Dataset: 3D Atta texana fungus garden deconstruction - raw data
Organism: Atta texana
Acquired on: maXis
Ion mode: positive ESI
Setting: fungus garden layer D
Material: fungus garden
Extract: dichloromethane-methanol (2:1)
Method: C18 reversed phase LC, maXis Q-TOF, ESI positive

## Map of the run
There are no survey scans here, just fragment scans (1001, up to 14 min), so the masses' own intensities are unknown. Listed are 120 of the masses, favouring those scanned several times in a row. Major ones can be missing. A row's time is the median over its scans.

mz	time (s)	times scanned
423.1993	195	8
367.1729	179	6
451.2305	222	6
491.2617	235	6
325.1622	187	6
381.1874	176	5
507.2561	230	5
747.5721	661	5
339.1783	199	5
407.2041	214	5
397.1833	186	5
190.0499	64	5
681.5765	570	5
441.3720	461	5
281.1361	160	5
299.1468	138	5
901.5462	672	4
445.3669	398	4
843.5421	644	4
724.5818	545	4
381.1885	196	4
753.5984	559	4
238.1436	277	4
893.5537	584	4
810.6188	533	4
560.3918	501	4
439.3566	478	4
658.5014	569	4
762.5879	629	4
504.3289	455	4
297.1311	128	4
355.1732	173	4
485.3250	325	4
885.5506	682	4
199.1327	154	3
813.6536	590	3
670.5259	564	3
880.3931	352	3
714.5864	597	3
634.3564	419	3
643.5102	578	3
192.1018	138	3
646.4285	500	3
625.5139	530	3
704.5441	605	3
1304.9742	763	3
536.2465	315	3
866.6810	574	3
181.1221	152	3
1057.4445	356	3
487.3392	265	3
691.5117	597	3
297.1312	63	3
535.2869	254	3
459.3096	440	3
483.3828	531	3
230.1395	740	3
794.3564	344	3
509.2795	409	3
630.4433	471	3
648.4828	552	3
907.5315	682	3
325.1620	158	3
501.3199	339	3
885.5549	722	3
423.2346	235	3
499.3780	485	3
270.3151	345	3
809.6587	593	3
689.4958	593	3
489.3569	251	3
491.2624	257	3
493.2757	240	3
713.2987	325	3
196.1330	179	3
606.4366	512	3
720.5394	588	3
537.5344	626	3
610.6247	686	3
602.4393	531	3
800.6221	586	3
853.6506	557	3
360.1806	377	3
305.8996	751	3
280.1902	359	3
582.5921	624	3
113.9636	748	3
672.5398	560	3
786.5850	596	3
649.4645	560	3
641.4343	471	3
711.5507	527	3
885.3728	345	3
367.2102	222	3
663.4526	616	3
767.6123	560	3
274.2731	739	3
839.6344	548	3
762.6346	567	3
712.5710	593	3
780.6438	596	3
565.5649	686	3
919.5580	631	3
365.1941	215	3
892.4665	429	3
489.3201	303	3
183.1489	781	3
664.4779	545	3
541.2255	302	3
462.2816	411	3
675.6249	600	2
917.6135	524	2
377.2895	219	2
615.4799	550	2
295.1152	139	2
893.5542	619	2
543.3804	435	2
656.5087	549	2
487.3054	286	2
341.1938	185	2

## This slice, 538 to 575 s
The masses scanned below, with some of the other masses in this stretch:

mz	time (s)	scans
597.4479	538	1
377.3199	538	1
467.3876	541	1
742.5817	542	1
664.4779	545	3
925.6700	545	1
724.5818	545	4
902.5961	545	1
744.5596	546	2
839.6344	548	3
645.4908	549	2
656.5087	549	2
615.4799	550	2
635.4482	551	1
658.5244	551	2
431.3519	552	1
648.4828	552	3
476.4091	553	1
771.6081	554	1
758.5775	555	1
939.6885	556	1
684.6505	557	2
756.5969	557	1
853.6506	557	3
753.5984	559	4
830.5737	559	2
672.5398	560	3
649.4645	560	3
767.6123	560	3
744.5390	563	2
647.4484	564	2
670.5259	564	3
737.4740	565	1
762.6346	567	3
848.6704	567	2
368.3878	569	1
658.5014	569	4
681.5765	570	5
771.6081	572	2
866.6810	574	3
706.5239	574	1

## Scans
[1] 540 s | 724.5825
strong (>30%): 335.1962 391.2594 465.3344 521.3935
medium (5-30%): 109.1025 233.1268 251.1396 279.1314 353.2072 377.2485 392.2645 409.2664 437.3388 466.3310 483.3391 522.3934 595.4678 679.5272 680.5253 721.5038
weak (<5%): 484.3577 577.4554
Precursor loses C2H7N to 679.5272. Formula candidates: C39H83NO8P+ 0.20. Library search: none.

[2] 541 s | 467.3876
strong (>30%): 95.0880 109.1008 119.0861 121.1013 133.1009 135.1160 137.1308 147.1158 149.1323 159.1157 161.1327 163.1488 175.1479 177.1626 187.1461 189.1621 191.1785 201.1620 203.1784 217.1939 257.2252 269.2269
C32H51O2+; most likely C32H50O2 as [M+H]+. No structure assigned. Confidence 0.85. Likely class: Prenol lipids.
Fragment ions: 109.1008 C8H13+ | 119.0861 C9H11+ | 121.1013 C9H13+ | 133.1009 C10H13+ | 135.1160 C10H15+ | 147.1158 C11H15+ | 149.1323 C11H17+ | 159.1157 C12H15+ | 161.1327 C12H17+ | 163.1488 C12H19+ | 175.1479 C13H19+ | 177.1626 C13H21+ | 191.1785 C14H23+ | 203.1784 C15H23+ | 217.1939 C16H25+ | 257.2252 C19H29+ | 269.2269 C20H29+

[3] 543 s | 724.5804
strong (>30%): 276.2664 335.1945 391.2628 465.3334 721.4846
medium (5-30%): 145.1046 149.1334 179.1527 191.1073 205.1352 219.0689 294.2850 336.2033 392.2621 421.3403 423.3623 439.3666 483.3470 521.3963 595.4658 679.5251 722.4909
Precursor loses C2H7N to 679.5251. No confident formula. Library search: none.

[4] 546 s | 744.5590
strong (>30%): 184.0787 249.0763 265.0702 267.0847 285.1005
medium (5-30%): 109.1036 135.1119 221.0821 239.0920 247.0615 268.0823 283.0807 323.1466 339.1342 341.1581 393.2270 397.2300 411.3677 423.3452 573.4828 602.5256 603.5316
Best ion formula, uncertain: C41H78NO10+. This spectrum alone may not be enough to confirm it. Confidence 0.54.
Fragment ions: 239.0920 C12H15O5+ | 249.0763 C13H13O5+ | 265.0702 C13H13O6+ | 267.0847 C13H15O6+ | 268.0823 C12H14NO6+ | 283.0807 C13H15O7+ | 285.1005 C16H15NO4+• | 341.1581 C17H25O7+ | 393.2270 C22H33O6+ | 423.3452 C26H47O4+ | 602.5256 C39H70O4+• | 603.5316 C39H71O4+
Candidates for C41H77NO10 [M+H]+, with the chance of each: CCCCCCCCCCCCC(O)C(=O)NC(COC1OC(C(=O)O)C(O)C(O)C1O)C(O)CCCCCCCCCC1CC1CCCCCC: 22% | other: 78%

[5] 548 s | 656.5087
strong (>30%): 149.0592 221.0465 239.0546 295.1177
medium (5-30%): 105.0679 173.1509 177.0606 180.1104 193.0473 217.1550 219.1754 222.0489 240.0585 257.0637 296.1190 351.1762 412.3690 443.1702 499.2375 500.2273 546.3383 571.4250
No confident formula. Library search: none.

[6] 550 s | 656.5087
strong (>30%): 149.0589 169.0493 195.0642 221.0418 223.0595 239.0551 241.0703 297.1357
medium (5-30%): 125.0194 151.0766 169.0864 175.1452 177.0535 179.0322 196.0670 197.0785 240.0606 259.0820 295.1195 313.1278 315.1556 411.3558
Best ion formula, uncertain: C37H70NO8+. Confidence 0.51.
Fragment ions: 149.0589 C9H9O2+ | 169.0493 C8H9O4+ | 169.0864 C9H13O3+ | 177.0535 C10H9O3+ | 195.0642 C10H11O4+ | 223.0595 C11H11O5+ | 239.0551 C11H11O6+ | 241.0703 C11H13O6+ | 259.0820 C11H15O7+ | 313.1278 C15H21O7+

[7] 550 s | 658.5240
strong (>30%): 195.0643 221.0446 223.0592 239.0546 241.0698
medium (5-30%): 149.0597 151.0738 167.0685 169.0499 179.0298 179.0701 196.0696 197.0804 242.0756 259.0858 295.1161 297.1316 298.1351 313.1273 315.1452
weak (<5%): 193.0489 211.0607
Best ion formula, uncertain: C37H72NO8+. Confidence 0.55.
Fragment ions: 149.0597 C9H9O2+ | 169.0499 C8H9O4+ | 179.0701 C10H11O3+ | 193.0489 C10H9O4+ | 195.0643 C10H11O4+ | 197.0804 C10H13O4+ | 211.0607 C10H11O5+ | 221.0446 C11H9O5+ | 223.0592 C11H11O5+ | 239.0546 C11H11O6+ | 241.0698 C11H13O6+ | 295.1161 C15H19O6+ | 297.1316 C15H21O6+ | 313.1273 C15H21O7+ | 315.1452 C15H23O7+

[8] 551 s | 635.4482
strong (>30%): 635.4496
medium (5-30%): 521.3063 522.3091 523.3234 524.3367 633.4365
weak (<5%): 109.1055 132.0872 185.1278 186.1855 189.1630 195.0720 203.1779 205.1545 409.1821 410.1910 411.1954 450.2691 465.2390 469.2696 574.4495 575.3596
Best ion formula, uncertain: C35H64NaO8+. Confidence 0.60.
Fragment ions: 189.1630 C14H21+ | 409.1821 C19H30NaO8+ | 521.3063 C27H46NaO8+ | 523.3234 C27H48NaO8+ | 635.4496 precursor
Candidates for C35H64O8 [M+Na]+, with the chance of each: Annopentocin A, CCCCCCCCCCCCC(O)C(O)CCC(O)C1CCC(CC(O)CCCCCC(O)CC2=CC(C)OC2=O)O1: 18% | Annomuricin B, CCCCCCCCCCCCC(O)C1CCC(C(O)CCCC(O)C(O)CCCCCC(O)CC2=CC(C)OC2=O)O1: 7% | Muricatocin a, CCCCCCCCCCCCC(O)C1CCC(C(O)CCC(O)CC(O)CCCCCC(O)CC2=CC(C)OC2=O)O1: 6% | other: 69%

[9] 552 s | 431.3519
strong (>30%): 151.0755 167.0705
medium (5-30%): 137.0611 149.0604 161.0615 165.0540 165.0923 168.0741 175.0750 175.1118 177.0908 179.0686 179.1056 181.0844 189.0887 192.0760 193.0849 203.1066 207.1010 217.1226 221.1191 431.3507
C28H47O3+; most likely C28H46O3 as [M+H]+. No structure assigned. Confidence 0.72.
Fragment ions: 149.0604 C9H9O2+ | 151.0755 C9H11O2+ | 165.0540 C9H9O3+ | 167.0705 C9H11O3+ | 175.0750 C11H11O2+ | 175.1118 C12H15O+ | 177.0908 C11H13O2+ | 179.1056 C11H15O2+ | 193.0849 C11H13O3+ | 203.1066 C13H15O2+ | 207.1010 C12H15O3+ | 217.1226 C14H17O2+ | 431.3507 precursor
Candidates for C28H46O3 [M+H]+, with the chance of each: CC1=C(C)C2=C(CCC(C)(CCCC(C)CCCC(C)CCCC(C)C)O2)C(=O)C1=O: 11% | CC(=CCC1=C(O)C(C)=C(C)C(=O)C1=O)CCCC(C)CCCC(C)CCCC(C)C: 6% | Cc1c(O)cc2c(c1C)OC(C)(CCCC(C)CCCC(C)CCCC(C)C)CC2=O: 5% | Cc1c(O)cc2c(c1C=O)OC(C)(CCCC(C)CCCC(C)CCCC(C)C)CC2: 3% | other: 75%

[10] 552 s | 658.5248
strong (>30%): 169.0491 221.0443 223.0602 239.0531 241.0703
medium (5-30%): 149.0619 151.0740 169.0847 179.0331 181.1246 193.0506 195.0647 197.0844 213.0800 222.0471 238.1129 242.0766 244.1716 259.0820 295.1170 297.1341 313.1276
Best ion formula, uncertain: C37H72NO8+. Confidence 0.55.
Fragment ions: 169.0491 C8H9O4+ | 179.0331 C9H7O4+ | 195.0647 C10H11O4+ | 197.0844 C13H11NO+• | 221.0443 C11H9O5+ | 223.0602 C11H11O5+ | 241.0703 C11H13O6+ | 259.0820 C11H15O7+ | 295.1170 C15H19O6+ | 297.1341 C15H21O6+ | 313.1276 C15H21O7+

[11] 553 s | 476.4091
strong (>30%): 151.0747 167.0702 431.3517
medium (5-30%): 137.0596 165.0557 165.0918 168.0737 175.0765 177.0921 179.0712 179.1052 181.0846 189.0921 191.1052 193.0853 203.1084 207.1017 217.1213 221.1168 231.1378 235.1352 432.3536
Best ion formula, uncertain: C30H54NO3+. This scan alone may not settle the call. Confidence 0.81.
Fragment ions: 137.0596 C8H9O2+ | 151.0747 C9H11O2+ | 165.0918 C10H13O2+ | 167.0702 C9H11O3+ | 193.0853 C11H13O3+ | 207.1017 C12H15O3+ | 217.1213 C14H17O2+ | 221.1168 C13H17O3+ | 231.1378 C15H19O2+ | 431.3517 C28H47O3+ (C2H7N lost)

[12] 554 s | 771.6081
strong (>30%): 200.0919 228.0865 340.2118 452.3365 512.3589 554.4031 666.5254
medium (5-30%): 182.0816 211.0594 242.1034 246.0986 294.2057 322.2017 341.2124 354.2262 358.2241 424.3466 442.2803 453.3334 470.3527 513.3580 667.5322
C43H83N2O9+; most likely C43H79NO9 as [M+NH4]+. No structure assigned. Confidence 0.77.
Fragment ions: 182.0816 C9H12NO3+ | 200.0919 C9H14NO4+ | 211.0594 C10H11O5+ | 228.0865 C10H14NO5+ | 246.0986 C13H14N2O3+• | 294.2057 C17H28NO3+ | 322.2017 C18H28NO4+ | 340.2118 C18H30NO5+ | 354.2262 C19H32NO5+ | 358.2241 C21H30N2O3+• | 424.3466 C28H44N2O+• | 442.2803 C23H40NO7+ | 452.3365 C26H46NO5+ | 453.3334 C25H45N2O5+ | 512.3589 C28H50NO7+ | 554.4031 C31H56NO7+

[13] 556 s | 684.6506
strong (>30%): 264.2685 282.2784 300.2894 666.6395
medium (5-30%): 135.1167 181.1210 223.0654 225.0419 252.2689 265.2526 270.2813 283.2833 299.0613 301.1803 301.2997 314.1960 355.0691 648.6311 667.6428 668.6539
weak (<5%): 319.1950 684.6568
Tentatively the lipid Cer 42:0;O4 (C42H85NO5, [M+H]+). Confidence 0.51.
Fragment ions: 135.1167 C10H15+ | 252.2689 C17H34N+ | 264.2685 C18H34N+ | 265.2526 C18H33O+ | 282.2784 C18H36NO+ | 300.2894 C18H38NO2+ | 648.6311 C42H82NO3+ (2 H2O lost) | 666.6395 C42H84NO4+ (H2O lost) | 684.6568 precursor

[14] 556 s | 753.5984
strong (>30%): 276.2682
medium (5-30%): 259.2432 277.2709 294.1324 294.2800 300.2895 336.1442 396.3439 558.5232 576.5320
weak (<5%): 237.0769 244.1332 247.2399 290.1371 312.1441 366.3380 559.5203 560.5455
Likely the lipid HexCer 37:4;O2 (C43H77NO8, [M+NH4]+). Confidence 0.77.
Fragment ions: 276.2682 C19H34N+ | 294.1324 C15H20NO5+ | 294.2800 C19H36NO+ | 300.2895 C18H38NO2+ | 336.1442 C17H22NO6+ | 366.3380 C23H44NO2+ | 558.5232 C37H68NO2+ | 576.5320 C37H70NO3+

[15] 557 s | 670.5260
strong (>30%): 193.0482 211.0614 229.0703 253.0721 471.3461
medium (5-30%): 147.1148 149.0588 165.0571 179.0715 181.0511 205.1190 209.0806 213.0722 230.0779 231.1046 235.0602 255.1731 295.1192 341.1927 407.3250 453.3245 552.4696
Best ion formula, uncertain: C38H72NO8+. This scan alone may not settle the call.

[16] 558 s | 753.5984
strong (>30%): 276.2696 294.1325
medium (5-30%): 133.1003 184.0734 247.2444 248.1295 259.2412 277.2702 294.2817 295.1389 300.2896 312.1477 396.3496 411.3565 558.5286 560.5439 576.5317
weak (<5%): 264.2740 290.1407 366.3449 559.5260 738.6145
Likely the lipid HexCer 37:4;O2 (C43H77NO8, [M+NH4]+). Confidence 0.75.
Fragment ions: 133.1003 C10H13+ | 259.2412 C19H31+ | 276.2696 C19H34N+ | 294.1325 C15H20NO5+ | 300.2896 C18H38NO2+ | 396.3496 C27H44N2+• | 411.3565 C24H47N2O3+ | 559.5260 C41H67+ | 576.5317 C37H70NO3+

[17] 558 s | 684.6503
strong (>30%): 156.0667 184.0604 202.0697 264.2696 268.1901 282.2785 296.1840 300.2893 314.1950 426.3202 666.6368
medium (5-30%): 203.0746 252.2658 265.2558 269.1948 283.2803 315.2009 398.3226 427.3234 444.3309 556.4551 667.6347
C42H86NO5+; most likely C42H85NO5 as [M+H]+. No structure assigned.

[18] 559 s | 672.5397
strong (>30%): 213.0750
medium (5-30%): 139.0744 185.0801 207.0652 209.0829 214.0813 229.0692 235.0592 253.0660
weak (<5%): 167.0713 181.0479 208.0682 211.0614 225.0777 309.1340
Best ion formula, uncertain: C38H74NO8+. Confidence 0.72.
Fragment ions: 139.0744 C8H11O2+ | 185.0801 C9H13O4+ | 207.0652 C11H11O4+ | 213.0750 C10H13O5+ | 235.0592 C12H11O5+ | 309.1340 C16H21O6+

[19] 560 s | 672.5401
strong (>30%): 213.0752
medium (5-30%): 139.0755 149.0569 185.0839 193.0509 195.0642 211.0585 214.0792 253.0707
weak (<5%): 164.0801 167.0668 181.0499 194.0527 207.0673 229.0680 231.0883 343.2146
Best ion formula, uncertain: C38H74NO8+. Confidence 0.63.
Fragment ions: 139.0755 C8H11O2+ | 181.0499 C9H9O4+ | 195.0642 C10H11O4+ | 213.0752 C10H13O5+ | 253.0707 C12H13O6+

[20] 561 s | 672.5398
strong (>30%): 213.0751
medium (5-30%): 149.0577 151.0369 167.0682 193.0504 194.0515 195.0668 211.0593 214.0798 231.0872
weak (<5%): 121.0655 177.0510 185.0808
Best ion formula, uncertain: C38H74NO8+. Confidence 0.63.
Fragment ions: 195.0668 C13H9NO+• | 211.0593 C10H11O5+ | 213.0751 C10H13O5+ | 231.0872 C10H15O6+

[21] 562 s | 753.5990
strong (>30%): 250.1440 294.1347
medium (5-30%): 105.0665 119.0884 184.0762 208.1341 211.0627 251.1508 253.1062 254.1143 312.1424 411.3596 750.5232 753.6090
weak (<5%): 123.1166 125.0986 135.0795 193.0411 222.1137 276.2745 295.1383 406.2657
Tentatively the lipid HexCer 37:4;O2 (C43H77NO8, [M+NH4]+). This scan alone may not settle the call. Confidence 0.52.
Fragment ions: 105.0665 C3H9N2O2+ | 123.1166 C9H15+ | 135.0795 C9H11O+ | 184.0762 C12H10NO+ | 208.1341 C12H18NO2+ | 250.1440 C14H20NO3+ | 251.1508 C14H21NO3+• | 253.1062 C13H17O5+ | 294.1347 C15H20NO5+ | 312.1424 C15H22NO6+ | 411.3596 C24H47N2O3+

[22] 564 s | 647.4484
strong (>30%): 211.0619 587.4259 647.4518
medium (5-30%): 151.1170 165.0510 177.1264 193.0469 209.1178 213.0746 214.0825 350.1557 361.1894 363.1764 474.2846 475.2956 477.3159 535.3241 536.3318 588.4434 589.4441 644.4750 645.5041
C36H64NaO8+; most likely C36H64O8 as [M+Na]+. No structure assigned. This scan alone may not settle the call. Confidence 0.81.
Fragment ions: 177.1264 C12H17O+ | 193.0469 C8H10NaO4+ | 209.1178 C12H17O3+ | 213.0746 C10H13O5+ | 214.0825 C10H14O5+• | 363.1764 C18H28NaO6+ | 477.3159 C26H46NaO6+ | 535.3241 C28H48NaO8+ | 536.3318 C28H49NaO8+• | 587.4259 C34H60NaO6+ (C2H4O2 lost) | 647.4518 precursor

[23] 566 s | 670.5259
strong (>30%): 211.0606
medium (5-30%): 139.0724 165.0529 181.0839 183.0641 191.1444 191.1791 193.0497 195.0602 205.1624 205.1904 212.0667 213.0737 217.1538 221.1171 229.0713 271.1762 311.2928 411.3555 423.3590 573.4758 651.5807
Best ion formula, uncertain: C38H72NO8+. This scan alone may not settle the call. Confidence 0.78.
Fragment ions: 183.0641 C9H11O4+ | 191.1791 C14H23+ | 193.0497 C10H9O4+ | 211.0606 C10H11O5+ | 221.1171 C13H17O3+ | 229.0713 C10H13O6+ | 311.2928 C20H39O2+
Candidates for C38H68O8 [M+NH4]+, with the chance of each: CCCCCCCCCCCCC(O)C1CCC(C(O)CCC2CC(CCCCCC(O)CC3=CC(C)OC3=O)OC(C)(C)O2)O1: 10% | CCCCCCCCCCCCC(O)C1CCC(C(O)CCCC2OC(C)(C)OC2CCCCCC(O)CC2=CC(C)OC2=O)O1: 9% | CCCCCCCCCCCCCCC(O)C1CC(O)C(C2CCC(CCCCCC(O)CC3=CC(C)OC3=O)OC(C)(C)O2)O1: 3% | CCCCCCCCCCCCC1OC(C)(C)OC1CCC(O)C1CCC(CC(O)CCCCCC(O)CC2=CC(C)OC2=O)O1: 3% | CCCCCCCCCCCCC(O)C1CCC(C(O)CCC(O)C2CCC(CCCCCCC(O)CC3=CC(C)OC3=O)O2)O1: 3% | other: 72%

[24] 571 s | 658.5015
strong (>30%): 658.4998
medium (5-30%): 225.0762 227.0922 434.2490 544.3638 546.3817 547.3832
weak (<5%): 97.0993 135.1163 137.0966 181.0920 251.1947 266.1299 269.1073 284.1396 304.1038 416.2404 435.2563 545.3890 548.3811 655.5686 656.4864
Fragments with one fitting formula: 137.0966 C9H13O+, 135.1163 C10H15+. No confident formula. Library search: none.

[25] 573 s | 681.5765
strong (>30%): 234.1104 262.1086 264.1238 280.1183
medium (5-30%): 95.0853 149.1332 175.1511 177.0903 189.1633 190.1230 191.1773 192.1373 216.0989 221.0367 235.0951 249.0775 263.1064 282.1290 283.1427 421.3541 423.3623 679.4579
Fragments with one fitting formula: 149.1332 C11H17+, 95.0853 C7H11+. No confident formula. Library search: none.

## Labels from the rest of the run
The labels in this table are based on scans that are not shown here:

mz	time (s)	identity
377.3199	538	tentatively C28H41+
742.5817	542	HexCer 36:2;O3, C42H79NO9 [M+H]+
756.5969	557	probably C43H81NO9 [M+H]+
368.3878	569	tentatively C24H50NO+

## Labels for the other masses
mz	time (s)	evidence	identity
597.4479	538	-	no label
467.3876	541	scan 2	probably C32H50O2 [M+H]+
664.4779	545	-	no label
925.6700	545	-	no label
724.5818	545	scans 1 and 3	no label
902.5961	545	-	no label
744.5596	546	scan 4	tentatively C41H78NO10+
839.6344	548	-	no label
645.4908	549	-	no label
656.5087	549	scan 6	tentatively C37H70NO8+
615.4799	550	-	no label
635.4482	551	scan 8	tentatively C35H64NaO8+
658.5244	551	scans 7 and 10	tentatively C37H72NO8+
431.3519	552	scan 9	probably C28H46O3 [M+H]+
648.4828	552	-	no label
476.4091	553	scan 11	tentatively C30H54NO3+
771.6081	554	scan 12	probably C43H79NO9 [M+NH4]+
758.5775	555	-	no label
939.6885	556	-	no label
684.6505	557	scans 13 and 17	tentatively Cer 42:0;O4, C42H85NO5 [M+H]+
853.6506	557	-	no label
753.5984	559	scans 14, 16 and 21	likely HexCer 37:4;O2, C43H77NO8 [M+NH4]+
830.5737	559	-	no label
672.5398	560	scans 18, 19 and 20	tentatively C38H74NO8+
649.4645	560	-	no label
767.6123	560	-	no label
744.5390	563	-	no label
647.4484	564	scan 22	probably C36H64O8 [M+Na]+
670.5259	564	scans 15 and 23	tentatively C38H72NO8+
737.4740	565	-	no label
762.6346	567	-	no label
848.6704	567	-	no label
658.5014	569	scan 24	no label
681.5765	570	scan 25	no label
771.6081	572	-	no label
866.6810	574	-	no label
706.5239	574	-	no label